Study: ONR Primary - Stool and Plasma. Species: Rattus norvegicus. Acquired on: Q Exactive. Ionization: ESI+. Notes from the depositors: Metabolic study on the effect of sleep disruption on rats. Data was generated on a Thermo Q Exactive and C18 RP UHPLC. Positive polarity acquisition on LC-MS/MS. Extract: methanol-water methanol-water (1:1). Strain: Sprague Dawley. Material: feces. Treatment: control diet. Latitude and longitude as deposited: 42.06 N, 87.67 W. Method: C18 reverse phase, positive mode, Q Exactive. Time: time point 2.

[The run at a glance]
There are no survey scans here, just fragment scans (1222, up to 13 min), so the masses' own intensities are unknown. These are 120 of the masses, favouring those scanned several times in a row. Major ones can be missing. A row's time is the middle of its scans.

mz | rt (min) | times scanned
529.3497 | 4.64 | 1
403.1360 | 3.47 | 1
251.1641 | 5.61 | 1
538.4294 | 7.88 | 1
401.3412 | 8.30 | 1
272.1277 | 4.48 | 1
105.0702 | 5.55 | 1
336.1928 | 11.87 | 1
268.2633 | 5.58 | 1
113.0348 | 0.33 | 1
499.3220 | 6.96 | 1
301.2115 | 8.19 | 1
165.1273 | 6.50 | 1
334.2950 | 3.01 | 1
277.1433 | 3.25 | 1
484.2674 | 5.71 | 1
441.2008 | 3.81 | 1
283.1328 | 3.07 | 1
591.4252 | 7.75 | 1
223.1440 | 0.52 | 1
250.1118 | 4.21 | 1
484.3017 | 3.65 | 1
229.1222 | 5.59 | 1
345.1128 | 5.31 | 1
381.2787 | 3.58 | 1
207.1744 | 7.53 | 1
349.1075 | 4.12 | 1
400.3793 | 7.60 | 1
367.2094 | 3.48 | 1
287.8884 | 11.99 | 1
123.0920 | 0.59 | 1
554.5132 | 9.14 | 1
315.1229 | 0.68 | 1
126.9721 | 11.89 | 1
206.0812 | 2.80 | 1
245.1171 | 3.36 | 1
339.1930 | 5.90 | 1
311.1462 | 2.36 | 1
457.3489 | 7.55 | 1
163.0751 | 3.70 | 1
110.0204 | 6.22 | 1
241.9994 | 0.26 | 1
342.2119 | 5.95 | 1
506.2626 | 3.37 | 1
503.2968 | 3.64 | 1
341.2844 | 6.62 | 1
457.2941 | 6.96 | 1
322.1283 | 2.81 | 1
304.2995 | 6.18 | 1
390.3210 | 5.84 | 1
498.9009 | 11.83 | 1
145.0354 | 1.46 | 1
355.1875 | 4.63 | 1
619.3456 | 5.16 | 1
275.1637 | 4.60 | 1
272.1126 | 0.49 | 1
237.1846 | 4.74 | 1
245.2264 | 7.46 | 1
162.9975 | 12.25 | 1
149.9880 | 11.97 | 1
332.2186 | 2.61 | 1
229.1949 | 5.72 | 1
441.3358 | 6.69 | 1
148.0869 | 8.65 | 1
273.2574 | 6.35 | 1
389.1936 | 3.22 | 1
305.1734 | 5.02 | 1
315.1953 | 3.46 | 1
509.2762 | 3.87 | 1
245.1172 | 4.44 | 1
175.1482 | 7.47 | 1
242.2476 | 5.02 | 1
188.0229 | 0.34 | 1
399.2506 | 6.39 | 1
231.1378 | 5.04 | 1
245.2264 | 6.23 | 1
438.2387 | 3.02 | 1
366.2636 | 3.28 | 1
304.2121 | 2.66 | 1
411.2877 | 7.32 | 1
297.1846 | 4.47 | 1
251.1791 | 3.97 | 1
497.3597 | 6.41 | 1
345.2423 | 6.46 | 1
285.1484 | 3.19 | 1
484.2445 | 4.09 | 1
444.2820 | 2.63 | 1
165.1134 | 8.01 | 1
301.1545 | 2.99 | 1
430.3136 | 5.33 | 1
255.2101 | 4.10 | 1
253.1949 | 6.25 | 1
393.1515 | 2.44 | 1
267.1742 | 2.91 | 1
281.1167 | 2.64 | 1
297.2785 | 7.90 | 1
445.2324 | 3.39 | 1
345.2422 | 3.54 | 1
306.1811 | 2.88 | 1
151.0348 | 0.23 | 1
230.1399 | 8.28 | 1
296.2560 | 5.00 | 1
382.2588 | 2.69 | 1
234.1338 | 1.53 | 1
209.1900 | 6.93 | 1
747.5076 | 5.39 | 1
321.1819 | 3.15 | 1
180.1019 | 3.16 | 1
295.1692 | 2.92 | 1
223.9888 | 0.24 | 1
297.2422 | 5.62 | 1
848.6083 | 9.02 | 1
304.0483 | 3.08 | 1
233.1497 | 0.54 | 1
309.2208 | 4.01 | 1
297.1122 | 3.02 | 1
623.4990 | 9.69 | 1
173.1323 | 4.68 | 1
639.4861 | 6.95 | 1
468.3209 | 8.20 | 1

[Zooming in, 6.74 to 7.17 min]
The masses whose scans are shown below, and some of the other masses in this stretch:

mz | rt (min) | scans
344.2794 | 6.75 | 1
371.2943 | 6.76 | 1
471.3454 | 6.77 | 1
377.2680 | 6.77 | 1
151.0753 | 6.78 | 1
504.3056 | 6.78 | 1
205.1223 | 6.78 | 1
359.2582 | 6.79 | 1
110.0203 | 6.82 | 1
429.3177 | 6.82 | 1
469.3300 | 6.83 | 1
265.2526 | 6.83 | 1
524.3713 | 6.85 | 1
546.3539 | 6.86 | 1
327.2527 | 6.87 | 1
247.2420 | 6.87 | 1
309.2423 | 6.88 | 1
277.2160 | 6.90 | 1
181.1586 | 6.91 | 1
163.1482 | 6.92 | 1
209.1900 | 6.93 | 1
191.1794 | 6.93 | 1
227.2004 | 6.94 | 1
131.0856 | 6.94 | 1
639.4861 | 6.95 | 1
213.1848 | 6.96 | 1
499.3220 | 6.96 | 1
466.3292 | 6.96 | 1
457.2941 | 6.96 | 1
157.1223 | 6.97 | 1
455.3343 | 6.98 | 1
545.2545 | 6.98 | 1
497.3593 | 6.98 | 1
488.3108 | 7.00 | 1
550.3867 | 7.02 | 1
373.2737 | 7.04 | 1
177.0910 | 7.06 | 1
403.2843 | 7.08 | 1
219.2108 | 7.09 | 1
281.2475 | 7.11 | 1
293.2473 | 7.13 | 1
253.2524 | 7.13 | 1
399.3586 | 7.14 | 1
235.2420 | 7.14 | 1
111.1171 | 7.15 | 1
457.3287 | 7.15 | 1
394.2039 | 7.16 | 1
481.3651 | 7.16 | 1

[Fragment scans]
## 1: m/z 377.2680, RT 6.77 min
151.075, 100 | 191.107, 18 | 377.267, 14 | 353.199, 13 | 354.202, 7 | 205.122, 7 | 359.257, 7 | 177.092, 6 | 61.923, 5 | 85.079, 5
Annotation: [M+H]+ of C23H36O4; best candidate, uncertain: 9'-Carboxy-gamma-chromanol, Cc1c(O)cc2c(c1C)OC(C)(CCCC(C)CCCC(C)C(=O)O)CC2.
Ranked candidates for C23H36O4 [M+H]+:
9'-Carboxy-gamma-chromanol, Cc1c(O)cc2c(c1C)OC(C)(CCCC(C)CCCC(C)C(=O)O)CC2: 68%
other: 32%
Peaks:
377.267: precursor
205.122: C13H17O2+ (loss of C10H20O2)
191.107: C12H15O2+ (loss of C11H22O2)
177.092: C11H13O2+
151.075: C9H11O2+

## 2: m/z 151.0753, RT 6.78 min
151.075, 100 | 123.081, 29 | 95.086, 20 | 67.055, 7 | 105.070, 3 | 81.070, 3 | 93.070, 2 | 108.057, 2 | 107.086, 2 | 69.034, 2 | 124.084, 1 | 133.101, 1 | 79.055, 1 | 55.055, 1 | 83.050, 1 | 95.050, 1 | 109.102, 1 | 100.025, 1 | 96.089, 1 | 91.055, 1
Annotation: Ion formula C9H11O2+; adduct and structure open.
Peaks:
151.075: precursor
123.081: C8H11O+ (loss of CO)
107.086: C8H11+ (loss of CO2)
105.070: C8H9+ (loss of CH2O2)
95.086: C7H11+ (loss of C2O2)
93.070: C7H9+ (loss of C2H2O2)
81.070: C6H9+ (loss of C3H2O2)
69.034: C4H5O+ (loss of C5H6O)
67.055: C5H7+ (loss of C4H4O2)

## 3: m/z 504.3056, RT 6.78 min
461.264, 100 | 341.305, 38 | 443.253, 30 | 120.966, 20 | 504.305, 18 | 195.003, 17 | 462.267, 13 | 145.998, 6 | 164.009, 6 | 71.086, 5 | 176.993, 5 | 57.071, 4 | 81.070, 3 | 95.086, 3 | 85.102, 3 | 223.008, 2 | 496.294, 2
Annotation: C23H48NO7P, seen as [M+Na]+: LPE 18:0. Branching and the place of the chain on the backbone are not determined.
Peaks:
504.305: precursor
461.264: C21H43NaO7P+ (loss of C2H5N)
443.253: C21H41NaO6P+ (loss of C2H7NO)
341.305: C21H41O3+ (loss of C2H7NNaO4P)
195.003: C3H9NaO6P+
176.993: C3H7NaO5P+
164.009: C2H8NNaO4P+
145.998: C2H6NNaO3P+

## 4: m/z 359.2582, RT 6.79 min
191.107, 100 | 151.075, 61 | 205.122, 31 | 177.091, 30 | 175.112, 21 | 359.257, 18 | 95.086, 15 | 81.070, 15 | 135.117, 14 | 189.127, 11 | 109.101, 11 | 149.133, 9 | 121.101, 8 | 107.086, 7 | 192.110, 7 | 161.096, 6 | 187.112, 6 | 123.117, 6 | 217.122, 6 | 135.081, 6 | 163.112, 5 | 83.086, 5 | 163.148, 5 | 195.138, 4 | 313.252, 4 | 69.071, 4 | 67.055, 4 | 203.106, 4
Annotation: Appears at about the same time as scan 1, and the two masses fit one molecule, C23H36O4, as [M+H]+ there and [M+H-H2O]+ here. So this ion is probably C23H35O3+.
Peaks:
359.257: precursor
313.252: C22H33O+ (loss of CH2O2)
217.122: C14H17O2+ (loss of C9H18O)
205.122: C13H17O2+ (loss of C10H18O)
203.106: C13H15O2+ (loss of C10H20O)
195.138: C12H19O2+ (loss of C11H16O)
191.107: C12H15O2+ (loss of C11H20O)
189.127: C13H17O+ (loss of C10H18O2)
187.112: C13H15O+ (loss of C10H20O2)
177.091: C11H13O2+ (loss of C12H22O)
175.112: C12H15O+ (loss of C11H20O2)
163.148: C12H19+ (loss of C11H16O3)
163.112: C11H15O+ (loss of C12H20O2)
161.096: C11H13O+ (loss of C12H22O2)
151.075: C9H11O2+
149.133: C11H17+
135.117: C10H15+
135.081: C9H11O+
123.117: C9H15+
121.101: C9H13+
109.101: C8H13+
107.086: C8H11+
95.086: C7H11+
83.086: C6H11+
81.070: C6H9+
69.071: C5H9+
67.055: C5H7+

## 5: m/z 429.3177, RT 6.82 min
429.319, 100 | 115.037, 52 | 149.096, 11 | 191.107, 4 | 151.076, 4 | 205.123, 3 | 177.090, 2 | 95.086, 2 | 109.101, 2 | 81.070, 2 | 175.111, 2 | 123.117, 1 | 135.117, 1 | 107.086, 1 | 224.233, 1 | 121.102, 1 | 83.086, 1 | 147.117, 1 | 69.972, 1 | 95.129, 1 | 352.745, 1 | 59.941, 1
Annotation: Likely formula C22H46O6 ([M+Na]+, ion C22H46NaO6+).
Peaks:
429.319: precursor
151.076: C9H11O2+
149.096: C10H13O+
115.037: C3H8NaO3+
95.086: C7H11+

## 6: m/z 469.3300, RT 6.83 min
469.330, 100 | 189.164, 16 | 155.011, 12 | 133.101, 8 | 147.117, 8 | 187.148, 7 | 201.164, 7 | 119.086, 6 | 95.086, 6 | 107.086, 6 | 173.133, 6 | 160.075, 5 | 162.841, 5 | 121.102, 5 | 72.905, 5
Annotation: Ion formula C30H45O4+; adduct and structure open.
Peaks:
469.330: precursor
201.164: C15H21+
189.164: C14H21+
187.148: C14H19+
173.133: C13H17+
147.117: C11H15+
133.101: C10H13+
121.102: C9H13+
119.086: C9H11+
107.086: C8H11+
95.086: C7H11+

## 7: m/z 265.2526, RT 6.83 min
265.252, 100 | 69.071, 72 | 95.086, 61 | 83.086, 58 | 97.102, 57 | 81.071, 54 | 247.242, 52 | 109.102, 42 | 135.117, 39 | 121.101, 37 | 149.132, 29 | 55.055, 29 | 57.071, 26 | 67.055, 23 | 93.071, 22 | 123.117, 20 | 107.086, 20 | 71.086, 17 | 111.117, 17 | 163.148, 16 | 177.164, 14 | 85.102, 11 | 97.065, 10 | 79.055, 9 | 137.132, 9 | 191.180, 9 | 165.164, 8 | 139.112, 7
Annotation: Likely formula C18H34O2 ([M+H-H2O]+, ion C18H33O+). Likely class: Fatty Acyls.
Peaks:
265.252: precursor
247.242: C18H31+ (loss of H2O)
191.180: C14H23+ (loss of C4H10O)
177.164: C13H21+ (loss of C5H12O)
165.164: C12H21+ (loss of C6H12O)
163.148: C12H19+ (loss of C6H14O)
149.132: C11H17+ (loss of C7H16O)
139.112: C9H15O+ (loss of C9H18)
137.132: C10H17+ (loss of C8H16O)
135.117: C10H15+ (loss of C8H18O)
123.117: C9H15+ (loss of C9H18O)
121.101: C9H13+ (loss of C9H20O)
111.117: C8H15+ (loss of C10H18O)
109.102: C8H13+ (loss of C10H20O)
107.086: C8H11+ (loss of C10H22O)
97.102: C7H13+ (loss of C11H20O)
97.065: C6H9O+ (loss of C12H24)
95.086: C7H11+ (loss of C11H22O)
93.071: C7H9+ (loss of C11H24O)
85.102: C6H13+ (loss of C12H20O)
83.086: C6H11+ (loss of C12H22O)
81.071: C6H9+ (loss of C12H24O)
79.055: C6H7+ (loss of C12H26O)
71.086: C5H11+ (loss of C13H22O)
69.071: C5H9+ (loss of C13H24O)
67.055: C5H7+ (loss of C13H26O)
57.071: C4H9+
55.055: C4H7+

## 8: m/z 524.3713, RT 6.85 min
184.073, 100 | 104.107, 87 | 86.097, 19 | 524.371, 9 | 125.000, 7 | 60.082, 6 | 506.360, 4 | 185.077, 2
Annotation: LPC 18:0, C26H54NO7P, [M+H]+; lysophosphatidylcholine by its class-specific fragments.
Peaks:
524.371: precursor
506.360: C26H53NO6P+ (loss of H2O)
184.073: C5H15NO4P+
125.000: C2H6O4P+
104.107: C5H14NO+
86.097: C5H12N+
60.082: C3H10N+

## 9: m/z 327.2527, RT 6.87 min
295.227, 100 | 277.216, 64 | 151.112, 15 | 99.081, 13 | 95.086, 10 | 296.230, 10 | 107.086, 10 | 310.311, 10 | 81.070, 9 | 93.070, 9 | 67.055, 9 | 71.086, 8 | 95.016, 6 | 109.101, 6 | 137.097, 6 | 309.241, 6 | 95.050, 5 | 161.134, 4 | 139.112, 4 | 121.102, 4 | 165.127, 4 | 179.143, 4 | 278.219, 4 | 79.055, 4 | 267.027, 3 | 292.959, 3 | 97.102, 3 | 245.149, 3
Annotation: Likely formula C19H34O4 ([M+H]+, ion C19H35O4+).
Peaks:
295.227: C18H31O3+ (loss of CH4O)
277.216: C18H29O2+
179.143: C12H19O+ (loss of C7H16O3)
165.127: C11H17O+ (loss of C8H18O3)
161.134: C12H17+
151.112: C10H15O+ (loss of C9H20O3)
139.112: C9H15O+ (loss of C10H20O3)
137.097: C9H13O+ (loss of C10H22O3)
121.102: C9H13+
109.101: C8H13+
107.086: C8H11+
99.081: C6H11O+
95.086: C7H11+
95.050: C6H7O+
93.070: C7H9+
81.070: C6H9+
71.086: C5H11+
67.055: C5H7+

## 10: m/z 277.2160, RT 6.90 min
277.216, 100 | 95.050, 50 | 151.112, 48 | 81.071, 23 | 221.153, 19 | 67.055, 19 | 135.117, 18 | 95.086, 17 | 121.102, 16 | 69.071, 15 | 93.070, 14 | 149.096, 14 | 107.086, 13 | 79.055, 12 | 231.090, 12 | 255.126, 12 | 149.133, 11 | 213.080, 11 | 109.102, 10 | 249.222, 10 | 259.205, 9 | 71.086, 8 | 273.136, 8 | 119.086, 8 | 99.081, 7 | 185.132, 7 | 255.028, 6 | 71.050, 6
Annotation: Ion formula C18H29O2+; adduct and structure open.
Peaks:
277.216: precursor
259.205: C18H27O+ (loss of H2O)
249.222: C17H29O+ (loss of CO)
221.153: C14H21O2+ (loss of C4H8)
151.112: C10H15O+ (loss of C8H14O)
149.133: C11H17+ (loss of C7H12O2)
149.096: C10H13O+ (loss of C8H16O)
135.117: C10H15+ (loss of C8H14O2)
121.102: C9H13+ (loss of C9H16O2)
119.086: C9H11+ (loss of C9H18O2)
109.102: C8H13+ (loss of C10H16O2)
107.086: C8H11+ (loss of C10H18O2)
99.081: C6H11O+ (loss of C12H18O)
95.086: C7H11+ (loss of C11H18O2)
95.050: C6H7O+ (loss of C12H22O)
93.070: C7H9+ (loss of C11H20O2)
81.071: C6H9+ (loss of C12H20O2)
79.055: C6H7+ (loss of C12H22O2)
71.086: C5H11+
71.050: C4H7O+
69.071: C5H9+
67.055: C5H7+

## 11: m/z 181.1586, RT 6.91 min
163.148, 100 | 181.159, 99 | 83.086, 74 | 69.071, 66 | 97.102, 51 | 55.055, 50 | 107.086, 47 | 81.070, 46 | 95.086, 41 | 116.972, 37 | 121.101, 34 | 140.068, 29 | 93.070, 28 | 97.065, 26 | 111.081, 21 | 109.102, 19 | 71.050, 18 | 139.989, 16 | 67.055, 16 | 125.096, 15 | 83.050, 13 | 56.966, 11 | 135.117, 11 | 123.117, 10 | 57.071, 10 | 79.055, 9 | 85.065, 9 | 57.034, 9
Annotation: Ion formula C12H21O+; adduct and structure open.
Peaks:
181.159: precursor
163.148: C12H19+ (loss of H2O)
135.117: C10H15+ (loss of C2H6O)
125.096: C8H13O+ (loss of C4H8)
123.117: C9H15+ (loss of C3H6O)
121.101: C9H13+ (loss of C3H8O)
111.081: C7H11O+ (loss of C5H10)
109.102: C8H13+ (loss of C4H8O)
107.086: C8H11+ (loss of C4H10O)
97.102: C7H13+ (loss of C5H8O)
97.065: C6H9O+ (loss of C6H12)
95.086: C7H11+ (loss of C5H10O)
93.070: C7H9+ (loss of C5H12O)
85.065: C5H9O+ (loss of C7H12)
83.086: C6H11+ (loss of C6H10O)
83.050: C5H7O+ (loss of C7H14)
81.070: C6H9+ (loss of C6H12O)
79.055: C6H7+ (loss of C6H14O)
71.050: C4H7O+ (loss of C8H14)
69.071: C5H9+ (loss of C7H12O)
67.055: C5H7+ (loss of C7H14O)
57.071: C4H9+ (loss of C8H12O)
57.034: C3H5O+ (loss of C9H16)
55.055: C4H7+ (loss of C8H14O)

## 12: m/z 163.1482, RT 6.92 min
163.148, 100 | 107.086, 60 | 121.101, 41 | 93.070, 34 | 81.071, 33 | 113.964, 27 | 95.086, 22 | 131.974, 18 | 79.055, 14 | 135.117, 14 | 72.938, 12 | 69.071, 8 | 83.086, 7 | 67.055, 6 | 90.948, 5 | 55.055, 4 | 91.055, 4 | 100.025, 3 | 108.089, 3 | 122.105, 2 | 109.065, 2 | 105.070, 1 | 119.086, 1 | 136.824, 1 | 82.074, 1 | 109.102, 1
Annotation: Ion formula C12H19+; adduct and structure open.
Peaks:
163.148: precursor
135.117: C10H15+ (loss of C2H4)
121.101: C9H13+ (loss of C3H6)
107.086: C8H11+ (loss of C4H8)
95.086: C7H11+ (loss of C5H8)
93.070: C7H9+ (loss of C5H10)
91.055: C7H7+ (loss of C5H12)
83.086: C6H11+ (loss of C6H8)
81.071: C6H9+ (loss of C6H10)
79.055: C6H7+ (loss of C6H12)
69.071: C5H9+ (loss of C7H10)
67.055: C5H7+ (loss of C7H12)
55.055: C4H7+ (loss of C8H12)

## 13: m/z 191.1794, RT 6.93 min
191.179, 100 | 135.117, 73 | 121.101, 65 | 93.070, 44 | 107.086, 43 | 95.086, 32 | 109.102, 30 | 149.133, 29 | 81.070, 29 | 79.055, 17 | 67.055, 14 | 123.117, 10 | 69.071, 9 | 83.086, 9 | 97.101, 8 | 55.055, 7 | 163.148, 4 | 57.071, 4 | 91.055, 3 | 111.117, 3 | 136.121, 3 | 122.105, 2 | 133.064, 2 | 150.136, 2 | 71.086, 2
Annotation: Ion formula C14H23+; adduct and structure open.
Peaks:
191.179: precursor
163.148: C12H19+ (loss of C2H4)
149.133: C11H17+ (loss of C3H6)
135.117: C10H15+ (loss of C4H8)
123.117: C9H15+ (loss of C5H8)
121.101: C9H13+ (loss of C5H10)
111.117: C8H15+ (loss of C6H8)
109.102: C8H13+ (loss of C6H10)
107.086: C8H11+ (loss of C6H12)
97.101: C7H13+ (loss of C7H10)
95.086: C7H11+ (loss of C7H12)
93.070: C7H9+ (loss of C7H14)
91.055: C7H7+ (loss of C7H16)
83.086: C6H11+ (loss of C8H12)
81.070: C6H9+ (loss of C8H14)
79.055: C6H7+ (loss of C8H16)
69.071: C5H9+ (loss of C9H14)
67.055: C5H7+ (loss of C9H16)
57.071: C4H9+ (loss of C10H14)
55.055: C4H7+ (loss of C10H16)

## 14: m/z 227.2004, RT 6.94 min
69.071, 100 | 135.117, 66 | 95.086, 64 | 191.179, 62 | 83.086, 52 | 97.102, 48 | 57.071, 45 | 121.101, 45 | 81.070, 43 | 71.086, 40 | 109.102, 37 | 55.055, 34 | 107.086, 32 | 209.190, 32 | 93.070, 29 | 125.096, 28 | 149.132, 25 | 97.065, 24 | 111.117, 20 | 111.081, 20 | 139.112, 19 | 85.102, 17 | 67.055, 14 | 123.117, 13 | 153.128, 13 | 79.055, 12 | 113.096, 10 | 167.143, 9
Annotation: Ion formula C14H27O2+; adduct and structure open.
Peaks:
209.190: C14H25O+ (loss of H2O)
191.179: C14H23+ (loss of 2 H2O)
167.143: C11H19O+ (loss of C3H8O)
153.128: C10H17O+ (loss of C4H10O)
149.132: C11H17+
139.112: C9H15O+ (loss of C5H12O)
125.096: C8H13O+ (loss of C6H14O)
123.117: C9H15+ (loss of C5H12O2)
121.101: C9H13+
113.096: C7H13O+ (loss of C7H14O)
111.117: C8H15+ (loss of C6H12O2)
111.081: C7H11O+ (loss of C7H16O)
109.102: C8H13+ (loss of C6H14O2)
107.086: C8H11+
97.102: C7H13+ (loss of C7H14O2)
97.065: C6H9O+ (loss of C8H18O)
95.086: C7H11+ (loss of C7H16O2)
93.070: C7H9+
85.102: C6H13+ (loss of C8H14O2)
83.086: C6H11+ (loss of C8H16O2)
81.070: C6H9+ (loss of C8H18O2)
79.055: C6H7+
71.086: C5H11+ (loss of C9H16O2)
69.071: C5H9+ (loss of C9H18O2)
67.055: C5H7+ (loss of C9H20O2)
57.071: C4H9+ (loss of C10H18O2)
55.055: C4H7+ (loss of C10H20O2)

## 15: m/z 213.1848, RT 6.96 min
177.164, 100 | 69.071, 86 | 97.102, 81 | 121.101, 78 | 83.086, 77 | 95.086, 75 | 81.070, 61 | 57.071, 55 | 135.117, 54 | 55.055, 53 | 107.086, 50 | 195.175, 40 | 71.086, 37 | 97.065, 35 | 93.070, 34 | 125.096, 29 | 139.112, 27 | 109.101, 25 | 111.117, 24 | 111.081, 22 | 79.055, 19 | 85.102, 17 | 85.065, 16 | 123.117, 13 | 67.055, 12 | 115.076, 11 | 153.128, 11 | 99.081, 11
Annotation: Ion formula C13H25O2+; adduct and structure open.
Ranked candidates:
13-Hydroxytridecanoic acid, O=C(O)CCCCCCCCCCCCO as [M+H-H2O]+: 4%
delta-Tridecalactone, CCCCCCCCC1CCCC(=O)O1 as [M+H]+: 4%
8-hydroxytridecanoic acid, CCCCCC(O)CCCCCCC(=O)O as [M+H-H2O]+: 3%
other: 89%
Peaks:
195.175: C13H23O+ (loss of H2O)
177.164: C13H21+ (loss of 2 H2O)
153.128: C10H17O+ (loss of C3H8O)
139.112: C9H15O+ (loss of C4H10O)
135.117: C10H15+
125.096: C8H13O+ (loss of C5H12O)
123.117: C9H15+ (loss of C4H10O2)
115.076: C6H11O2+ (loss of C7H14)
111.117: C8H15+ (loss of C5H10O2)
111.081: C7H11O+ (loss of C6H14O)
109.101: C8H13+ (loss of C5H12O2)
107.086: C8H11+
99.081: C6H11O+ (loss of C7H14O)
97.102: C7H13+ (loss of C6H12O2)
97.065: C6H9O+ (loss of C7H16O)
95.086: C7H11+ (loss of C6H14O2)
93.070: C7H9+
85.102: C6H13+ (loss of C7H12O2)
85.065: C5H9O+ (loss of C8H16O)
83.086: C6H11+ (loss of C7H14O2)
81.070: C6H9+ (loss of C7H16O2)
79.055: C6H7+
71.086: C5H11+ (loss of C8H14O2)
69.071: C5H9+ (loss of C8H16O2)
67.055: C5H7+ (loss of C8H18O2)
57.071: C4H9+ (loss of C9H16O2)
55.055: C4H7+ (loss of C9H18O2)

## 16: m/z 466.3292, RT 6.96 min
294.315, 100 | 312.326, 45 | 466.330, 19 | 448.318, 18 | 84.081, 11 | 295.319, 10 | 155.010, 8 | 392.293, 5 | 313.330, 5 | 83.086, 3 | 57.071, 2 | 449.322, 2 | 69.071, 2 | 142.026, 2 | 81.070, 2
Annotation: Likely formula C23H48NO6P ([M+H]+, ion C23H49NO6P+).
Peaks:
466.330: precursor
448.318: C23H47NO5P+ (loss of H2O)
392.293: C20H43NO4P+ (loss of C3H6O2)
312.326: C20H42NO+ (loss of C3H7O5P)
294.315: C20H40N+ (loss of C3H9O6P)
155.010: C3H8O5P+
84.081: C5H10N+

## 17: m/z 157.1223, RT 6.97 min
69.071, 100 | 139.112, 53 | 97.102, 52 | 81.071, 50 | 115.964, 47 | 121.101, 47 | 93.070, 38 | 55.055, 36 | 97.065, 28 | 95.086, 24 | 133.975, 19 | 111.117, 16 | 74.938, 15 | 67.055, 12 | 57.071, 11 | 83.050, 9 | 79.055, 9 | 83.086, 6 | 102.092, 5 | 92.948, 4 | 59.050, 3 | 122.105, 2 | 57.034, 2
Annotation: Likely formula C9H16O2 ([M+H]+, ion C9H17O2+).
Ranked candidates for C9H16O2 [M+H]+:
Delta-nonalactone, CCCCC1CCCC(=O)O1: 28%
-Nonanolactone, CCCCCC1CCC(=O)O1: 14%
3-Methyl-4-octanolide, CCCCC1OC(=O)CC1C: 5%
4-Hydroxynonenal, CCCCCC(O)C=CC=O: 3%
other: 50%
Peaks:
139.112: C9H15O+ (loss of H2O)
121.101: C9H13+ (loss of 2 H2O)
111.117: C8H15+ (loss of CH2O2)
97.102: C7H13+ (loss of C2H4O2)
97.065: C6H9O+ (loss of C3H8O)
95.086: C7H11+ (loss of C2H6O2)
93.070: C7H9+
83.086: C6H11+ (loss of C3H6O2)
83.050: C5H7O+ (loss of C4H10O)
81.071: C6H9+ (loss of C3H8O2)
79.055: C6H7+
69.071: C5H9+ (loss of C4H8O2)
67.055: C5H7+ (loss of C4H10O2)
57.071: C4H9+ (loss of C5H8O2)
55.055: C4H7+ (loss of C5H10O2)

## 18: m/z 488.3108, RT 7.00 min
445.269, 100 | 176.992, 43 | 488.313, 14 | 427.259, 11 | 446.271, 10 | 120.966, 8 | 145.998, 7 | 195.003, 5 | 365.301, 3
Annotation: Appears at about the same time as scan 16, and the two masses fit one molecule, C23H48NO6P, as [M+H]+ there and [M+Na]+ here. Probably LPE O-18:1, C23H48NO6P, as [M+Na]+.
Peaks:
488.313: precursor
445.269: C21H43NaO6P+ (loss of C2H5N)
427.259: C21H41NaO5P+ (loss of C2H7NO)
195.003: C3H9NaO6P+
176.992: C3H7NaO5P+
145.998: C2H6NNaO3P+

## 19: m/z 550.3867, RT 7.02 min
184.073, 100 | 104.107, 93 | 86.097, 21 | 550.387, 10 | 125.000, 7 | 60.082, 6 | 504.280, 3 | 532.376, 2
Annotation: LPC 20:1, C28H56NO7P, [M+H]+; lysophosphatidylcholine by its class-specific fragments. The chain is known only by its carbons and double bonds.
Peaks:
550.387: precursor
184.073: C5H15NO4P+
125.000: C2H6O4P+
104.107: C5H14NO+
86.097: C5H12N+
60.082: C3H10N+

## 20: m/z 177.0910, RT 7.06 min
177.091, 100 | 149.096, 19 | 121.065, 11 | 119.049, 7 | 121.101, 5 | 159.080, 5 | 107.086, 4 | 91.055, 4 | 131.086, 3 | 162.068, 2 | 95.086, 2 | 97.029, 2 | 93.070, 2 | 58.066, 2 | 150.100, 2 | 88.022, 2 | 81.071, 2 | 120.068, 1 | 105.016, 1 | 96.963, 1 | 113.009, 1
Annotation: Ion formula C11H13O2+; adduct and structure open. May be an in-source fragment.
Peaks:
177.091: precursor
162.068: C10H10O2+•
159.080: C11H11O+ (loss of H2O)
149.096: C10H13O+ (loss of CO)
131.086: C10H11+ (loss of CH2O2)
121.101: C9H13+ (loss of C2O2)
121.065: C8H9O+ (loss of C3H4O)
119.049: C8H7O+ (loss of C3H6O)
107.086: C8H11+ (loss of C3H2O2)
97.029: C5H5O2+ (loss of C6H8)
95.086: C7H11+ (loss of C4H2O2)
93.070: C7H9+ (loss of C4H4O2)
91.055: C7H7+ (loss of C4H6O2)
81.071: C6H9+ (loss of C5H4O2)

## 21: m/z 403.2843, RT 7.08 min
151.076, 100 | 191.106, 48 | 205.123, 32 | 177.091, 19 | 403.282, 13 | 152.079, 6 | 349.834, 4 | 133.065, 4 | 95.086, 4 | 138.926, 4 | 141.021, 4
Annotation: Ion formula C25H39O4+; adduct and structure open.
Peaks:
403.282: precursor
205.123: C13H17O2+ (loss of C12H22O2)
191.106: C12H15O2+
177.091: C11H13O2+
151.076: C9H11O2+
133.065: C9H9O+

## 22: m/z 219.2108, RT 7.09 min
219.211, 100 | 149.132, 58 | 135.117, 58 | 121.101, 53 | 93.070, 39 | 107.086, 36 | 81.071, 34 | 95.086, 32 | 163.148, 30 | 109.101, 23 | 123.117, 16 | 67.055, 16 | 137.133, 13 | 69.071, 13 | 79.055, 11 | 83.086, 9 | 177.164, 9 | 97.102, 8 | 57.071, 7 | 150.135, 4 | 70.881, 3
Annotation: Ion formula C16H27+; adduct and structure open.
Peaks:
219.211: precursor
177.164: C13H21+ (loss of C3H6)
163.148: C12H19+ (loss of C4H8)
149.132: C11H17+ (loss of C5H10)
137.133: C10H17+ (loss of C6H10)
135.117: C10H15+ (loss of C6H12)
123.117: C9H15+ (loss of C7H12)
121.101: C9H13+ (loss of C7H14)
109.101: C8H13+ (loss of C8H14)
107.086: C8H11+ (loss of C8H16)
97.102: C7H13+ (loss of C9H14)
95.086: C7H11+ (loss of C9H16)
93.070: C7H9+ (loss of C9H18)
83.086: C6H11+ (loss of C10H16)
81.071: C6H9+ (loss of C10H18)
79.055: C6H7+ (loss of C10H20)
69.071: C5H9+ (loss of C11H18)
67.055: C5H7+ (loss of C11H20)
57.071: C4H9+ (loss of C12H18)

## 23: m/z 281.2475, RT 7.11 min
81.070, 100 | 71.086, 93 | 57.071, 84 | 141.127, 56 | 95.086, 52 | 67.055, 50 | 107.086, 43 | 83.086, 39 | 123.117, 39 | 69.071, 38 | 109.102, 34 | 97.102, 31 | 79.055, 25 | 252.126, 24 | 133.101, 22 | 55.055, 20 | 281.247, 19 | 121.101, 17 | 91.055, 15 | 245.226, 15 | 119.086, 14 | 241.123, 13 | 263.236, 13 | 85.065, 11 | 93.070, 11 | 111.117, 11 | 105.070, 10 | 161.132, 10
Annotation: Ion formula C18H33O2+; adduct and structure open.
Peaks:
281.247: precursor
245.226: C18H29+ (loss of 2 H2O)
141.127: C9H17O+ (loss of C9H16O)
133.101: C10H13+
123.117: C9H15+ (loss of C9H18O2)
121.101: C9H13+ (loss of C9H20O2)
119.086: C9H11+
111.117: C8H15+ (loss of C10H18O2)
109.102: C8H13+ (loss of C10H20O2)
107.086: C8H11+ (loss of C10H22O2)
105.070: C8H9+
97.102: C7H13+ (loss of C11H20O2)
95.086: C7H11+ (loss of C11H22O2)
93.070: C7H9+ (loss of C11H24O2)
91.055: C7H7+
85.065: C5H9O+ (loss of C13H24O)
83.086: C6H11+ (loss of C12H22O2)
81.070: C6H9+
79.055: C6H7+
71.086: C5H11+
69.071: C5H9+
67.055: C5H7+
57.071: C4H9+
55.055: C4H7+

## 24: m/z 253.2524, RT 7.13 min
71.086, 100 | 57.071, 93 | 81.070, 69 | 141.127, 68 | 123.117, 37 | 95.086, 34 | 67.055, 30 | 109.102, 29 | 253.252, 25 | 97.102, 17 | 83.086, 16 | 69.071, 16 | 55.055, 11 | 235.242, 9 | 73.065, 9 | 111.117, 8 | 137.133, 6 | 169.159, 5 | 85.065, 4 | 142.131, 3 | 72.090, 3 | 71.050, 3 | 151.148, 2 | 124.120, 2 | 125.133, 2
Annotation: Ion formula C17H33O+; adduct and structure open.
Peaks:
253.252: precursor
235.242: C17H31+ (loss of H2O)
169.159: C11H21O+ (loss of C6H12)
141.127: C9H17O+ (loss of C8H16)
137.133: C10H17+ (loss of C7H16O)
123.117: C9H15+ (loss of C8H18O)
111.117: C8H15+ (loss of C9H18O)
109.102: C8H13+ (loss of C9H20O)
97.102: C7H13+ (loss of C10H20O)
95.086: C7H11+ (loss of C10H22O)
83.086: C6H11+ (loss of C11H22O)
81.070: C6H9+ (loss of C11H24O)
73.065: C4H9O+ (loss of C13H24)
71.086: C5H11+ (loss of C12H22O)
69.071: C5H9+ (loss of C12H24O)
67.055: C5H7+ (loss of C12H26O)
57.071: C4H9+ (loss of C13H24O)
55.055: C4H7+ (loss of C13H26O)

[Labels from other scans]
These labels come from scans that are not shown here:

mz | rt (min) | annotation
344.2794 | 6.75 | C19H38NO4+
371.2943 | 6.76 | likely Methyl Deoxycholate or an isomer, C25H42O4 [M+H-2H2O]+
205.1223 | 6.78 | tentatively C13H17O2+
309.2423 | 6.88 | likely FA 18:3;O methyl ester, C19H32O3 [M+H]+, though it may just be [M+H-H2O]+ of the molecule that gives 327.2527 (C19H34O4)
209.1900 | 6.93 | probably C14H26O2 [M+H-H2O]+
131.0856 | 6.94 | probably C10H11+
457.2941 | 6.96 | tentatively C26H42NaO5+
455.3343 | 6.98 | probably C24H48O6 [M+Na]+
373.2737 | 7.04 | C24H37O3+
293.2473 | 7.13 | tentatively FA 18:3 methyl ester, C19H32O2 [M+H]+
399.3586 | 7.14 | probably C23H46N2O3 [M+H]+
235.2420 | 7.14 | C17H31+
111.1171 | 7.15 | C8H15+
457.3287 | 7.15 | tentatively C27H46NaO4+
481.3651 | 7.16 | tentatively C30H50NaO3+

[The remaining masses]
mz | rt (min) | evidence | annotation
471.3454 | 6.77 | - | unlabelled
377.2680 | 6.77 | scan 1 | tentatively 9'-Carboxy-gamma-chromanol, C23H36O4 [M+H]+
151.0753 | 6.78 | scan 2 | C9H11O2+
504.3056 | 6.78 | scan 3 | putatively LPE 18:0, C23H48NO7P [M+Na]+
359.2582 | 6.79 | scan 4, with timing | probably [M+H-H2O]+ of the molecule that gives 377.2680 (tentatively 9'-Carboxy-gamma-chromanol)
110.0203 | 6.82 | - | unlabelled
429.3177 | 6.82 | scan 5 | probably C22H46O6 [M+Na]+
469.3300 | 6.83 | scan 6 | C30H45O4+
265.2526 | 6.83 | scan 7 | probably C18H34O2 [M+H-H2O]+
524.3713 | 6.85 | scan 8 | LPC 18:0, C26H54NO7P [M+H]+
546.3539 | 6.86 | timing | probably [M+Na]+ of the molecule that gives 524.3713 (LPC 18:0)
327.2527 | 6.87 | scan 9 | probably C19H34O4 [M+H]+
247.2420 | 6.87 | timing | probably [M+H-2H2O]+ of the molecule that gives 265.2526 (C18H34O2)
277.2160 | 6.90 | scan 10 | C18H29O2+
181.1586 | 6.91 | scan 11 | C12H21O+
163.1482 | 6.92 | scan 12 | C12H19+
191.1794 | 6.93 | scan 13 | C14H23+
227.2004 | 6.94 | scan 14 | C14H27O2+
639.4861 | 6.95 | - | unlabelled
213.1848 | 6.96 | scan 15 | C13H25O2+
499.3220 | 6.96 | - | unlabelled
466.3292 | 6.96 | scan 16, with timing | probably [M+H]+ of the molecule that gives 488.3108 (likely LPE O-18:1)
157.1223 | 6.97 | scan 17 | probably C9H16O2 [M+H]+
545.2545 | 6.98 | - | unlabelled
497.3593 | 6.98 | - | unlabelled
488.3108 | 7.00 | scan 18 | likely LPE O-18:1, C23H48NO6P [M+Na]+
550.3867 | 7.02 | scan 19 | LPC 20:1, C28H56NO7P [M+H]+
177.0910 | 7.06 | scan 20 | C11H13O2+
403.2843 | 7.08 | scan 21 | C25H39O4+
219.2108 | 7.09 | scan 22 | C16H27+
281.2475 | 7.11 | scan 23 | C18H33O2+
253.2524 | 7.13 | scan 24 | C17H33O+
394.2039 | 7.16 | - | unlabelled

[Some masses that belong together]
- At 6.77 min, 2 masses probably come from one molecule, tentatively 9'-Carboxy-gamma-chromanol (C23H36O4): 377.2680 [M+H]+ and 359.2582 [M+H-H2O]+.
- At 6.83 min, 2 masses probably come from one molecule, C18H34O2: 265.2526 [M+H-H2O]+ and 247.2420 [M+H-2H2O]+.
- At 6.85 min, 2 masses probably come from one molecule, LPC 18:0 (C26H54NO7P): 524.3713 [M+H]+ and 546.3539 [M+Na]+.
- At 7.00 min, 2 masses probably come from one molecule, likely LPE O-18:1 (C23H48NO6P): 488.3108 [M+Na]+ and 466.3292 [M+H]+.